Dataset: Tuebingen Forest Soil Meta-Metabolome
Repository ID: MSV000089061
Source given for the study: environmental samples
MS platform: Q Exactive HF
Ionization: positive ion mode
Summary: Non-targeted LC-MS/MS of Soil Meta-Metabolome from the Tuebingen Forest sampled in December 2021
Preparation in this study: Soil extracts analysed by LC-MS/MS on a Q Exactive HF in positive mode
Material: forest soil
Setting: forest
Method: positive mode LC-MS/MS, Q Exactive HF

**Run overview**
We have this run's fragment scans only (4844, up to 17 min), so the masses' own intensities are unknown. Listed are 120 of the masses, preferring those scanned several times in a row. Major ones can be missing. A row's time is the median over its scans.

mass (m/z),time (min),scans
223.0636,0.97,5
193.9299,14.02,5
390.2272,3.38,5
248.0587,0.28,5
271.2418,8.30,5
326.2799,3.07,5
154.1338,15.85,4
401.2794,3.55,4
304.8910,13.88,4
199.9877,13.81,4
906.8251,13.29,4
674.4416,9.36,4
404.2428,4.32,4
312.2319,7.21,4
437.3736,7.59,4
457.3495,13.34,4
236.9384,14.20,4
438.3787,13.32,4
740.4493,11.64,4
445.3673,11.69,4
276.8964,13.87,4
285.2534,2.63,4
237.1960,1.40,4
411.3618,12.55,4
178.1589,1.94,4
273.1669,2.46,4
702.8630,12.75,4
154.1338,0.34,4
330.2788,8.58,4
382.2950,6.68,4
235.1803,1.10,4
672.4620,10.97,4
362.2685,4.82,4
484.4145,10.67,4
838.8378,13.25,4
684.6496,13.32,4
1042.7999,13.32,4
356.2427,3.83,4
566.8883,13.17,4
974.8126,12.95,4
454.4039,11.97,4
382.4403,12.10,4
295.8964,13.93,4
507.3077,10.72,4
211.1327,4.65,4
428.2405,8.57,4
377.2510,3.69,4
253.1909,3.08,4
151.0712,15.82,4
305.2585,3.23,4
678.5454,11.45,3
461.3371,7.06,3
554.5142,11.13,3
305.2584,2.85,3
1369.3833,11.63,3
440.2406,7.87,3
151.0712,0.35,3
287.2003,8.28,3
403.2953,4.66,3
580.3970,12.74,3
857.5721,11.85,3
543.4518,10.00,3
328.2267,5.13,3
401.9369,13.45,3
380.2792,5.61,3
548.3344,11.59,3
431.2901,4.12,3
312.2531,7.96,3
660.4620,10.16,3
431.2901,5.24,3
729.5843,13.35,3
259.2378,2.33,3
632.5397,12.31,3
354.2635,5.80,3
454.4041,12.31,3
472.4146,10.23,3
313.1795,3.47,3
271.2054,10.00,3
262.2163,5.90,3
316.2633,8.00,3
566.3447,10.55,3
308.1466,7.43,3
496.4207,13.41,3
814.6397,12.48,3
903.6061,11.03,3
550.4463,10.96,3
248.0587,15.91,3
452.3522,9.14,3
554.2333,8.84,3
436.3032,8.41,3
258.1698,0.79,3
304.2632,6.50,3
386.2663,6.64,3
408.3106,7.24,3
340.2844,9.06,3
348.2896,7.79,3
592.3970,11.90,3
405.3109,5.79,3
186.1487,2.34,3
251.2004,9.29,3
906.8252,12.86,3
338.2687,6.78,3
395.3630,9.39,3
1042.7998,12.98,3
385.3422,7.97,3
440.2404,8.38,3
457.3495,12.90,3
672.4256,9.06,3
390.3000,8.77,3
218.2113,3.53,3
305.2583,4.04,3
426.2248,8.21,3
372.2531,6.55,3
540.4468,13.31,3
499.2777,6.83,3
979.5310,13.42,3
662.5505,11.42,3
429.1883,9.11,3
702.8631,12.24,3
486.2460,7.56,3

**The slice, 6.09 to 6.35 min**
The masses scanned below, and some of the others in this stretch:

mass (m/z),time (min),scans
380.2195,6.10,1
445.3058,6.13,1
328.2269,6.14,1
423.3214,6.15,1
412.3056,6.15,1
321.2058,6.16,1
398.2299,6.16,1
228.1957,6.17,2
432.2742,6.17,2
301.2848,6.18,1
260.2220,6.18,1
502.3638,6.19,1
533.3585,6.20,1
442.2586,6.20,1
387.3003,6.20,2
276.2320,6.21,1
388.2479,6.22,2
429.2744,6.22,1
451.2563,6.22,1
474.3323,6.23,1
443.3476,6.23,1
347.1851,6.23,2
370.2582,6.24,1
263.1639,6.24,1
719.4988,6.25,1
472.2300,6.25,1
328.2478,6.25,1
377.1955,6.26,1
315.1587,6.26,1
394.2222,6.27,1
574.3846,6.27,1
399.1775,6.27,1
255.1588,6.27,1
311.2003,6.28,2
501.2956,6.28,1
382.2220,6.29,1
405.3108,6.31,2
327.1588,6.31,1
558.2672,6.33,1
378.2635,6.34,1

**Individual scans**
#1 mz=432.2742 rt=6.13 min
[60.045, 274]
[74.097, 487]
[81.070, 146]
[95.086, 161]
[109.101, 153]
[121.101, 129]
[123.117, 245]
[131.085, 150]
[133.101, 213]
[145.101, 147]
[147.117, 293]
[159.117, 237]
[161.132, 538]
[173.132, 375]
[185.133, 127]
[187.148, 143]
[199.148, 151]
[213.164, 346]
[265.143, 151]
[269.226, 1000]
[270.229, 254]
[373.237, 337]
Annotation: Best ion formula, uncertain: C25H38NO5+. This ion alone may not settle the call.
Peak assignments: 373.237 C23H33O4+ (loss of C2H5NO); 269.226 C20H29+; 265.143 C15H21O4+; 213.164 C16H21+; 199.148 C15H19+; 187.148 C14H19+; 185.133 C14H17+; 161.132 C12H17+; 109.101 C8H13+; 95.086 C7H11+; 81.070 C6H9+; 74.097 C4H12N+; 60.045 C2H6NO+

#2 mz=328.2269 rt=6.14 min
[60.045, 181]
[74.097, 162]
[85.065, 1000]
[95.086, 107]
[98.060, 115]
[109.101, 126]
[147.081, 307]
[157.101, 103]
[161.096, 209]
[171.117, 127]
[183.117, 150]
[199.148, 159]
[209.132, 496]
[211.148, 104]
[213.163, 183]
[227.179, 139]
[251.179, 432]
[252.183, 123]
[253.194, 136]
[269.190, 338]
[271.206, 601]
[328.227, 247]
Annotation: Composition C21H30NO2+; not identified further. This ion alone may not settle the call.
Peak assignments: 328.227 C21H30NO2+ (precursor); 271.206 C19H27O+ (loss of C2H3NO); 269.190 C19H25O+ (loss of C2H5NO); 253.194 C19H25+ (loss of C2H5NO2); 251.179 C19H23+ (loss of C2H7NO2); 227.179 C17H23+; 213.163 C16H21+; 211.148 C16H19+; 209.132 C16H17+; 199.148 C15H19+; 183.117 C14H15+; 171.117 C13H15+; 161.096 C11H13O+; 157.101 C12H13+; 147.081 C10H11O+; 109.101 C8H13+; 98.060 C5H8NO+; 95.086 C7H11+; 85.065 C5H9O+; 74.097 C4H12N+; 60.045 C2H6NO+

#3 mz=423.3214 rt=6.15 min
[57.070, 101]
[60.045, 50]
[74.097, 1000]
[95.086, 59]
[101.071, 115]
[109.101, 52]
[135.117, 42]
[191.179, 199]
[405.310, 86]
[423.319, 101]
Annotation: Best ion formula, uncertain: C24H43N2O4+. This ion alone may not settle the call.
Peak assignments: 423.319 C24H43N2O4+ (precursor); 191.179 C14H23+; 109.101 C8H13+; 101.071 C4H9N2O+; 95.086 C7H11+; 74.097 C4H12N+; 60.045 C2H6NO+; 57.070 C4H9+

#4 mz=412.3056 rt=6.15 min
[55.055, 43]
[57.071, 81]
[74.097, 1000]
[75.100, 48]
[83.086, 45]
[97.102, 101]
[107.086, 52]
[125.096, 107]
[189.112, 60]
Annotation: Best ion formula, uncertain: C23H42NO5+.
Peak assignments: 189.112 C9H17O4+; 125.096 C8H13O+; 107.086 C8H11+; 97.102 C7H13+; 83.086 C6H11+; 74.097 C4H12N+; 57.071 C4H9+; 55.055 C4H7+

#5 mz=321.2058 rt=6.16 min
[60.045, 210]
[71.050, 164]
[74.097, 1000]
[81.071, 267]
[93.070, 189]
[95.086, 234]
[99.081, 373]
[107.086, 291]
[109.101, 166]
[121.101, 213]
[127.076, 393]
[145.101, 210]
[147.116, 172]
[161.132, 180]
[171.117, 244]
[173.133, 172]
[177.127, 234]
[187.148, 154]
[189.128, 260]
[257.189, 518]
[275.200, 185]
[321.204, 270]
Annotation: Likely formula C19H28O4 ([M+H]+, ion C19H29O4+).
Ranked candidates for C19H28O4 [M+H]+: 0.09 CC1(C(=O)O)CCCC2(C)C3CCC4(O)CC3(CCC12)CC4=O; 0.03 3-HYDROXY-4-(SUCCIN-2-YL)-CARYOLANE delta-LACTONE, CC12CCC3C(CC3(C)C)C3(C1)OC(=O)CC(C(=O)O)C3CC2; 0.03 CC1(C(=O)O)CCCC2(C)C3CCC4CC3(CCC12)CC(=O)O4; 0.85 something else
Peak assignments: 321.204 C19H29O4+ (precursor); 275.200 C18H27O2+ (loss of CH2O2); 257.189 C18H25O+ (loss of CH2O2 + H2O); 189.128 C13H17O+; 187.148 C14H19+; 177.127 C12H17O+; 171.117 C13H15+; 161.132 C12H17+; 127.076 C7H11O2+; 109.101 C8H13+; 107.086 C8H11+; 99.081 C6H11O+; 95.086 C7H11+; 93.070 C7H9+; 81.071 C6H9+; 71.050 C4H7O+

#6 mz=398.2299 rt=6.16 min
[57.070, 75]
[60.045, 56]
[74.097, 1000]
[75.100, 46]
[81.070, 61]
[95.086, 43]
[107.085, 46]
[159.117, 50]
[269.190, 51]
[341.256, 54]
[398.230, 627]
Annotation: Likely formula C22H33NO4 ([M+Na]+, ion C22H33NNaO4+).
Ranked candidates for C22H33NO4 [M+Na]+: 0.05 CC1(C(=O)O)CCCC2(C)C1CCC1(C)C3=C(CCC12)CN(CCO)C3=O (in silico); 0.05 C=C1C2CCC3(C(O)CC4C5(C)CCCC4(C4OCCN4C5O)C3C2)C1O; 0.90 something else
Peak assignments: 398.230 C22H33NNaO4+ (precursor); 269.190 C19H25O+; 107.085 C8H11+; 95.086 C7H11+; 81.070 C6H9+; 74.097 C4H12N+; 60.045 C2H6NO+; 57.070 C4H9+

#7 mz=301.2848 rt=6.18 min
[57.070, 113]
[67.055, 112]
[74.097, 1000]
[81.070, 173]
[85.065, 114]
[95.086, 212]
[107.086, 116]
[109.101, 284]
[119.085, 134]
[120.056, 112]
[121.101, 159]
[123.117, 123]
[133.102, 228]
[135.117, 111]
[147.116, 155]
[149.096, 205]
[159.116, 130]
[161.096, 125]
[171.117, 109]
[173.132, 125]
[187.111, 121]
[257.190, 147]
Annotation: Best ion formula, uncertain: C17H37N2O2+. This scan alone may not settle the call.
Peak assignments: 149.096 C10H13O+; 119.085 C9H11+; 109.101 C8H13+; 107.086 C8H11+; 95.086 C7H11+; 85.065 C5H9O+; 81.070 C6H9+; 74.097 C4H12N+; 67.055 C5H7+; 57.070 C4H9+

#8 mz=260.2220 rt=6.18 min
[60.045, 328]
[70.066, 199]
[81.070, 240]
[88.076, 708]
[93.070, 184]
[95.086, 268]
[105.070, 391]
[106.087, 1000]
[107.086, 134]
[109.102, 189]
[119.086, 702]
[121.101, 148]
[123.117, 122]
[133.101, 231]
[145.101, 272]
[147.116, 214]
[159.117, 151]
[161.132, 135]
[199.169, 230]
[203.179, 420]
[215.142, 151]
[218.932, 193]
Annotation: Likely N,N-bis(2-hydroxyethyl)decanamide, CCCCCCCCCC(=O)N(CCO)CCO (C14H29NO3, [M+H]+). Likely class: Fatty Acyls. This scan alone may not settle the call.
Ranked candidates for C14H29NO3 [M+H]+: 0.71 N,N-bis(2-hydroxyethyl)decanamide, CCCCCCCCCC(=O)N(CCO)CCO; 0.29 something else
Peak assignments: 199.169 C12H23O2+ (loss of C2H7NO); 161.132 C12H17+; 119.086 C9H11+; 109.102 C8H13+; 107.086 C8H11+; 106.087 C4H12NO2+ (piece *N(CCO)CCO); 105.070 C8H9+; 95.086 C7H11+; 93.070 C7H9+; 88.076 C4H10NO+; 81.070 C6H9+; 70.066 C4H8N+; 60.045 C2H6NO+

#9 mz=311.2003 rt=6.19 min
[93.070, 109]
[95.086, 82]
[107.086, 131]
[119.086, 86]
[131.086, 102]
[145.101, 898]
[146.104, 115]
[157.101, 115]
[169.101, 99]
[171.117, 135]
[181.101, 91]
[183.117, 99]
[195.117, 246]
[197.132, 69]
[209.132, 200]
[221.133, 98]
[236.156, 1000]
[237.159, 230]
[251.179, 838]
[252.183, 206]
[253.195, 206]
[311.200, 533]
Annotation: Composition C21H27O2+; not identified further.
Ranked candidates: 0.14 Methyl 7,15-dihydroxydehydroabietate, COC(=O)C1(C)CCCC2(C)c3ccc(C(C)(C)O)cc3C(O)CC12 as [M+H-2H2O]+; 0.14 COC(=O)C1(C)CCCC2(C)C1=CC(O)c1cc(C(C)C)ccc12 as [M+H-H2O]+; 0.72 something else
Peak assignments: 311.200 C21H27O2+ (precursor); 253.195 C19H25+ (loss of C2H2O2); 251.179 C19H23+ (loss of C2H4O2); 236.156 C18H20+•; 221.133 C17H17+ (loss of C4H10O2); 209.132 C16H17+; 197.132 C15H17+; 195.117 C15H15+; 183.117 C14H15+; 181.101 C14H13+; 171.117 C13H15+; 169.101 C13H13+; 157.101 C12H13+; 119.086 C9H11+; 107.086 C8H11+; 95.086 C7H11+; 93.070 C7H9+

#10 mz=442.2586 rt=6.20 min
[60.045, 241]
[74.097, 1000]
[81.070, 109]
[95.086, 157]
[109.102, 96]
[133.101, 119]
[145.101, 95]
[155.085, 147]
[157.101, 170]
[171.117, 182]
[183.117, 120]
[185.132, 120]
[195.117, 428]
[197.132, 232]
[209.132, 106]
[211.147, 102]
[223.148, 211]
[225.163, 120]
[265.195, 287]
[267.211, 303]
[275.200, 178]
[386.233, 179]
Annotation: Best ion formula, uncertain: C26H36NO5+.
Peak assignments: 386.233 C23H32NO4+ (loss of C3H4O); 275.200 C18H27O2+; 267.211 C20H27+; 265.195 C20H25+; 223.148 C17H19+; 209.132 C16H17+; 197.132 C15H17+; 195.117 C15H15+; 185.132 C14H17+; 183.117 C14H15+; 171.117 C13H15+; 157.101 C12H13+; 155.085 C12H11+; 109.102 C8H13+; 95.086 C7H11+; 81.070 C6H9+; 74.097 C4H12N+; 60.045 C2H6NO+

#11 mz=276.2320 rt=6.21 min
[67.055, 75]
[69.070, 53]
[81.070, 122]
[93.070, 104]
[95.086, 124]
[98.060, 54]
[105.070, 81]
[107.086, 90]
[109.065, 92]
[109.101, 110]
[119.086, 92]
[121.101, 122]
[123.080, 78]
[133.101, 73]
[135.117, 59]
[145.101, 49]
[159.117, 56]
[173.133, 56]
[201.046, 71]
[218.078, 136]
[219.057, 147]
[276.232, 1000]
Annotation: By mass alone: 123.080 C8H11O+, 119.086 C9H11+, 109.101 C8H13+, 109.065 C7H9O+, 107.086 C8H11+, 105.070 C8H9+, 98.060 C5H8NO+, 95.086 C7H11+, 69.070 C5H9+, 67.055 C5H7+.

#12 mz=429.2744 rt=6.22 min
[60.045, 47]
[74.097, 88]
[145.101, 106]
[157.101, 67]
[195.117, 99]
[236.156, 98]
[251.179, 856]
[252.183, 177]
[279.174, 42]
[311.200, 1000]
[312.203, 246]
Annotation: Composition C25H37N2O4+; not identified further. This ion alone may not settle the call.
Peak assignments: 311.200 C21H27O2+; 279.174 C20H23O+; 251.179 C19H23+; 195.117 C15H15+; 157.101 C12H13+; 74.097 C4H12N+; 60.045 C2H6NO+

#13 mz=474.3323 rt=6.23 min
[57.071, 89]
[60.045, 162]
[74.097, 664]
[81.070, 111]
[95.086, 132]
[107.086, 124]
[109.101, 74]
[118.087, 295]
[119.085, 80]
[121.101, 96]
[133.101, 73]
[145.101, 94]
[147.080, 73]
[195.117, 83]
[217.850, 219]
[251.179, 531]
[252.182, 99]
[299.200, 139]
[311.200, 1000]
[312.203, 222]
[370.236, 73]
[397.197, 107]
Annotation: By mass alone: 119.085 C9H11+, 118.087 C5H12NO2+, 109.101 C8H13+, 107.086 C8H11+, 95.086 C7H11+, 81.070 C6H9+.

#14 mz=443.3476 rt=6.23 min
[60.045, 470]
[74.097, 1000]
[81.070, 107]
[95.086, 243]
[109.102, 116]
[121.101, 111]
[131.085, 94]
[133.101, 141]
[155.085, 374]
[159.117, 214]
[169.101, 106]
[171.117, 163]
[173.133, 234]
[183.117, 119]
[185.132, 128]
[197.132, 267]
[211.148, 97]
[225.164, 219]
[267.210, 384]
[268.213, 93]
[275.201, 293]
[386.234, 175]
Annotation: Best ion formula, uncertain: C24H47N2O5+. This ion alone may not settle the call.
Peak assignments: 225.164 C17H21+; 211.148 C16H19+; 197.132 C15H17+; 185.132 C14H17+; 183.117 C14H15+; 171.117 C13H15+; 169.101 C13H13+; 155.085 C12H11+; 109.102 C8H13+; 95.086 C7H11+; 81.070 C6H9+; 74.097 C4H12N+; 60.045 C2H6NO+

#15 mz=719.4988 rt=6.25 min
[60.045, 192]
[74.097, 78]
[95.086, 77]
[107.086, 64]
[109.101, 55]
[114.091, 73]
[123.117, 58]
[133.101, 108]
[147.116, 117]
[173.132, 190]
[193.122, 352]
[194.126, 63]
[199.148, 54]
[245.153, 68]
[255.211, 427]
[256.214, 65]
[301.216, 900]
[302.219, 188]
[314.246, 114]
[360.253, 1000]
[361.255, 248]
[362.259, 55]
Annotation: Possibly a dimer of the ion at 360.253. By mass alone: 114.091 C6H12NO+, 109.101 C8H13+, 107.086 C8H11+, 95.086 C7H11+.

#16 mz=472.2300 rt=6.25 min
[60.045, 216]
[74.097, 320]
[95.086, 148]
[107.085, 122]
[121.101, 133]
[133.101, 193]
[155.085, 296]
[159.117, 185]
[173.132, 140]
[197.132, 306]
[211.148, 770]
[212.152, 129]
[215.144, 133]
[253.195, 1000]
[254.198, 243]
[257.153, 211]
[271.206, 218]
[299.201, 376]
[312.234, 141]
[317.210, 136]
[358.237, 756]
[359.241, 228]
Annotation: By mass alone: 155.085 C12H11+, 107.085 C8H11+.

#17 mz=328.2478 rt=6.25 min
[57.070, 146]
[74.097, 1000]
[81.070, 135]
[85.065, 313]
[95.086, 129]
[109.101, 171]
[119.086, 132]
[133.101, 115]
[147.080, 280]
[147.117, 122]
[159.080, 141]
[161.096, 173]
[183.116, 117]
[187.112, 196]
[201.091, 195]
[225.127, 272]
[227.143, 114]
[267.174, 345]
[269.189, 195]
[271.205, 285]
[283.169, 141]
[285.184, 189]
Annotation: Best ion formula, uncertain: C18H34NO4+.
Peak assignments: 161.096 C11H13O+; 159.080 C11H11O+; 147.080 C10H11O+; 119.086 C9H11+; 109.101 C8H13+; 95.086 C7H11+; 85.065 C5H9O+; 81.070 C6H9+; 57.070 C4H9+

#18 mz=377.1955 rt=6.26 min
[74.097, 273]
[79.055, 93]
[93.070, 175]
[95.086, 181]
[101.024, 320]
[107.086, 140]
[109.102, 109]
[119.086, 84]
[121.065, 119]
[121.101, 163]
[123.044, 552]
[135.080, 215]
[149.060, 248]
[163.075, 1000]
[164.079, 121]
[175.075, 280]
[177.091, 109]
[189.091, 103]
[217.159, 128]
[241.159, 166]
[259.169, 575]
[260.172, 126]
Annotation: Likely formula C21H28O6 ([M+H]+, ion C21H29O6+).
Ranked candidates for C21H28O6 [M+H]+: 0.21 CC1(COC(=O)CCC(=O)O)CCCC2(C)C3CCC(=O)C=C3C(=O)CC12; 0.79 something else
Peak assignments: 259.169 C17H23O2+; 241.159 C17H21O+; 217.159 C15H21O+; 189.091 C12H13O2+; 177.091 C11H13O2+; 175.075 C11H11O2+; 163.075 C10H11O2+; 149.060 C9H9O2+; 135.080 C9H11O+; 123.044 C7H7O2+; 121.065 C8H9O+; 119.086 C9H11+; 109.102 C8H13+; 107.086 C8H11+; 101.024 C4H5O3+; 95.086 C7H11+; 93.070 C7H9+; 79.055 C6H7+

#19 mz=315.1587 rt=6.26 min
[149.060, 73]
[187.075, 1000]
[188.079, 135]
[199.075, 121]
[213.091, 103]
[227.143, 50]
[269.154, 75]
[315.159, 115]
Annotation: Composition C19H23O4+; not identified further.
Peak assignments: 315.159 C19H23O4+ (precursor); 269.154 C18H21O2+ (loss of CH2O2); 227.143 C16H19O+ (loss of C3H4O3); 213.091 C14H13O2+; 199.075 C13H11O2+; 187.075 C12H11O2+; 149.060 C9H9O2+

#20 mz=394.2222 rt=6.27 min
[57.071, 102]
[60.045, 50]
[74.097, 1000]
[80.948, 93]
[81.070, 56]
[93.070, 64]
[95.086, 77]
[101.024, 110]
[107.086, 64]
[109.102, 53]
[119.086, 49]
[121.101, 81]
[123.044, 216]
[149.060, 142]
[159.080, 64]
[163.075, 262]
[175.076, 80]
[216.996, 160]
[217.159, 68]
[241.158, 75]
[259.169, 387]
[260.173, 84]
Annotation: Comes out with scan 18, and together they fit one molecule, C21H28O6, as [M+H]+ there and [M+NH4]+ here. So this ion is probably C21H32NO6+.
Peak assignments: 259.169 C17H23O2+; 241.158 C17H21O+; 217.159 C15H21O+; 175.076 C11H11O2+; 163.075 C10H11O2+; 159.080 C11H11O+; 149.060 C9H9O2+; 123.044 C7H7O2+; 119.086 C9H11+; 109.102 C8H13+; 107.086 C8H11+; 101.024 C4H5O3+; 95.086 C7H11+; 93.070 C7H9+; 81.070 C6H9+; 57.071 C4H9+

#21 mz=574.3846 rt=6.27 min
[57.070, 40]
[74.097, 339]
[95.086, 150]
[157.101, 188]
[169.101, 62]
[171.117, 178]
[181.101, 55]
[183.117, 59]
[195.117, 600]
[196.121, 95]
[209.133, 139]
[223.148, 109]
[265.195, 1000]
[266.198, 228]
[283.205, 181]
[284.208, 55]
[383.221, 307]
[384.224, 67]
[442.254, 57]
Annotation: Best ion formula, uncertain: C28H58NNaO7P+. This spectrum alone may not be enough to confirm it.
Ranked candidates for C28H58NO7P [M+Na]+: 0.13 CC(C)CCCCCCCCCCCCCC(C)CC(=O)OCC(O)COP(=O)([O-])OCC[N+](C)(C)C; 0.05 CCCCCCCCCCCCCCCCOC(C)(C)C(COP(=O)([O-])OCC[N+](C)(C)C)OC(C)=O; 0.82 something else
Peak assignments: 283.205 C20H27O+; 265.195 C20H25+; 223.148 C17H19+; 209.133 C16H17+; 195.117 C15H15+; 183.117 C14H15+; 181.101 C14H13+; 171.117 C13H15+; 169.101 C13H13+; 157.101 C12H13+; 95.086 C7H11+; 74.097 C4H12N+; 57.070 C4H9+

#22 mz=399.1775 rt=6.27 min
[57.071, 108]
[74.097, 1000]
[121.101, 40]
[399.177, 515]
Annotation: Appears at about the same time as scan 18, and the two masses fit one molecule, C21H28O6, as [M+H]+ there and [M+Na]+ here. The ion is then C21H28NaO6+.

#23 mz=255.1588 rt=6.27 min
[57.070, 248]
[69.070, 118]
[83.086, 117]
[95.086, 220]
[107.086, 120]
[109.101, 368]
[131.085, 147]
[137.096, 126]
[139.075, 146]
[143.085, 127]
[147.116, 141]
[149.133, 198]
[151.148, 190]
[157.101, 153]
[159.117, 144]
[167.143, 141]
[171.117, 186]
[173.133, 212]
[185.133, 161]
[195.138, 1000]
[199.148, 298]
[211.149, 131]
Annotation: Likely formula C14H22O4 ([M+H]+, ion C14H23O4+).
Peak assignments: 195.138 C12H19O2+ (loss of C2H4O2); 171.117 C13H15+; 167.143 C11H19O+ (loss of C3H4O3); 157.101 C12H13+; 151.148 C11H19+; 149.133 C11H17+; 143.085 C11H11+; 139.075 C8H11O2+; 137.096 C9H13O+; 109.101 C8H13+; 107.086 C8H11+; 95.086 C7H11+; 83.086 C6H11+; 69.070 C5H9+; 57.070 C4H9+

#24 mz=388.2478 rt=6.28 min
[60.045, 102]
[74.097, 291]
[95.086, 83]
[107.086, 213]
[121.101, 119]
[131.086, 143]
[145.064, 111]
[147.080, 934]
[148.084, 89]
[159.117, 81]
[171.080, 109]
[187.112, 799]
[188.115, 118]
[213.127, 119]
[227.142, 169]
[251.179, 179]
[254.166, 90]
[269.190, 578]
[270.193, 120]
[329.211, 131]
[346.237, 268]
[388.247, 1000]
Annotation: Composition C23H34NO4+; not identified further.
Peak assignments: 388.247 C23H34NO4+ (precursor); 346.237 C21H32NO3+ (loss of C2H2O); 329.211 C21H29O3+ (loss of C2H5NO); 269.190 C19H25O+; 251.179 C19H23+; 227.142 C16H19O+; 213.127 C15H17O+; 187.112 C13H15O+; 171.080 C12H11O+; 147.080 C10H11O+; 145.064 C10H9O+; 107.086 C8H11+; 95.086 C7H11+

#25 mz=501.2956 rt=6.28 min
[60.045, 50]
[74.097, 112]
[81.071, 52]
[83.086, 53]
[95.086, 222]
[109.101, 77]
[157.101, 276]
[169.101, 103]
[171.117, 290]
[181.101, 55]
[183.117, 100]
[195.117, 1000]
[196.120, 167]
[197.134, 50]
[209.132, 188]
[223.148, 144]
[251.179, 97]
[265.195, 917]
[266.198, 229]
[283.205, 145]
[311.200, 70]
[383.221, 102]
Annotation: Best ion formula, uncertain: C28H41N2O6+. This ion alone may not settle the call.
Peak assignments: 383.221 C24H31O4+; 311.200 C21H27O2+; 283.205 C20H27O+; 265.195 C20H25+; 251.179 C19H23+; 223.148 C17H19+; 209.132 C16H17+; 195.117 C15H15+; 183.117 C14H15+; 181.101 C14H13+; 171.117 C13H15+; 169.101 C13H13+; 157.101 C12H13+; 109.101 C8H13+; 95.086 C7H11+; 83.086 C6H11+; 81.071 C6H9+; 74.097 C4H12N+; 60.045 C2H6NO+

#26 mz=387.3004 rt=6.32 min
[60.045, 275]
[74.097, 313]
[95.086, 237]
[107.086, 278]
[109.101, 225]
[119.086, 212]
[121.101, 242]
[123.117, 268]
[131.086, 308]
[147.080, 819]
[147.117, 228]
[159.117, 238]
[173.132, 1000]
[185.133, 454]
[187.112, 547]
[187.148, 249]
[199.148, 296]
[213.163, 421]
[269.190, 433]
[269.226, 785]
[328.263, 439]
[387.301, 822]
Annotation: Composition C24H39N2O2+; not identified further. This ion alone may not settle the call.
Peak assignments: 387.301 C24H39N2O2+ (precursor); 328.263 C22H34NO+ (loss of C2H5NO); 269.226 C20H29+; 269.190 C19H25O+; 213.163 C16H21+; 199.148 C15H19+; 187.148 C14H19+; 187.112 C13H15O+; 185.133 C14H17+; 147.080 C10H11O+; 119.086 C9H11+; 109.101 C8H13+; 107.086 C8H11+; 95.086 C7H11+; 74.097 C4H12N+; 60.045 C2H6NO+

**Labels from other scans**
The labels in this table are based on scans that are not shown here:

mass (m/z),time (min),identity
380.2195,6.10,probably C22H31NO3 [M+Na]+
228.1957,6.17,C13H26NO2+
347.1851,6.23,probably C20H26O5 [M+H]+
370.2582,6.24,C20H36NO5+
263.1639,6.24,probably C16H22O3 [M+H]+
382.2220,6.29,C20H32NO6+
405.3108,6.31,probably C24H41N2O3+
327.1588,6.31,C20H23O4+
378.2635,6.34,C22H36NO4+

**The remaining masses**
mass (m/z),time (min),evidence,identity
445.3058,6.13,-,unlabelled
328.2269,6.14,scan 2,probably C21H30NO2+
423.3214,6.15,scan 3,tentatively C24H43N2O4+
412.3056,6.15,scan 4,tentatively C23H42NO5+
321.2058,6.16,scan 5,probably C19H28O4 [M+H]+
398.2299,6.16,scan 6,probably C22H33NO4 [M+Na]+
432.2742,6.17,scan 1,tentatively C25H38NO5+
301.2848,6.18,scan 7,tentatively C17H37N2O2+
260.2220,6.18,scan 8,"likely N,N-bis(2-hydroxyethyl)decanamide, C14H29NO3 [M+H]+, usually a lab contaminant"
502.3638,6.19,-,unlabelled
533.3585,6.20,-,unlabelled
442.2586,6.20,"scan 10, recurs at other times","tentatively C26H36NO5+ (perhaps background, or a peak's tail)"
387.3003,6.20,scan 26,probably C24H39N2O2+
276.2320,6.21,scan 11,unlabelled
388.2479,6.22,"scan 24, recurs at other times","C23H34NO4+ (perhaps background, or a peak's tail)"
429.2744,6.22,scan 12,probably C25H37N2O4+
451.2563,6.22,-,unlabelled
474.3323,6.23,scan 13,unlabelled
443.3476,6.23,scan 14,tentatively C24H47N2O5+
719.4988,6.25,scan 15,unlabelled
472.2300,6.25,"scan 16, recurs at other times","unlabelled (perhaps background, or a peak's tail)"
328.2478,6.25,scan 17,tentatively C18H34NO4+
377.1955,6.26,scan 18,probably C21H28O6 [M+H]+
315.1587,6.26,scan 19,C19H23O4+
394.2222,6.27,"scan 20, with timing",probably [M+NH4]+ of the molecule that gives 377.1955 (C21H28O6)
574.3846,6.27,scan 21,tentatively C28H58NNaO7P+
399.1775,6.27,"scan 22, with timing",probably [M+Na]+ of the molecule that gives 377.1955 (C21H28O6)
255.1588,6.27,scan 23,probably C14H22O4 [M+H]+
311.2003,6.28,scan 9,C21H27O2+
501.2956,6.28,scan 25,tentatively C28H41N2O6+
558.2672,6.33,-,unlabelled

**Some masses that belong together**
- At 6.26 min, 3 masses probably come from one molecule, C21H28O6: 377.1955 [M+H]+, 399.1775 [M+Na]+ and 394.2222 [M+NH4]+.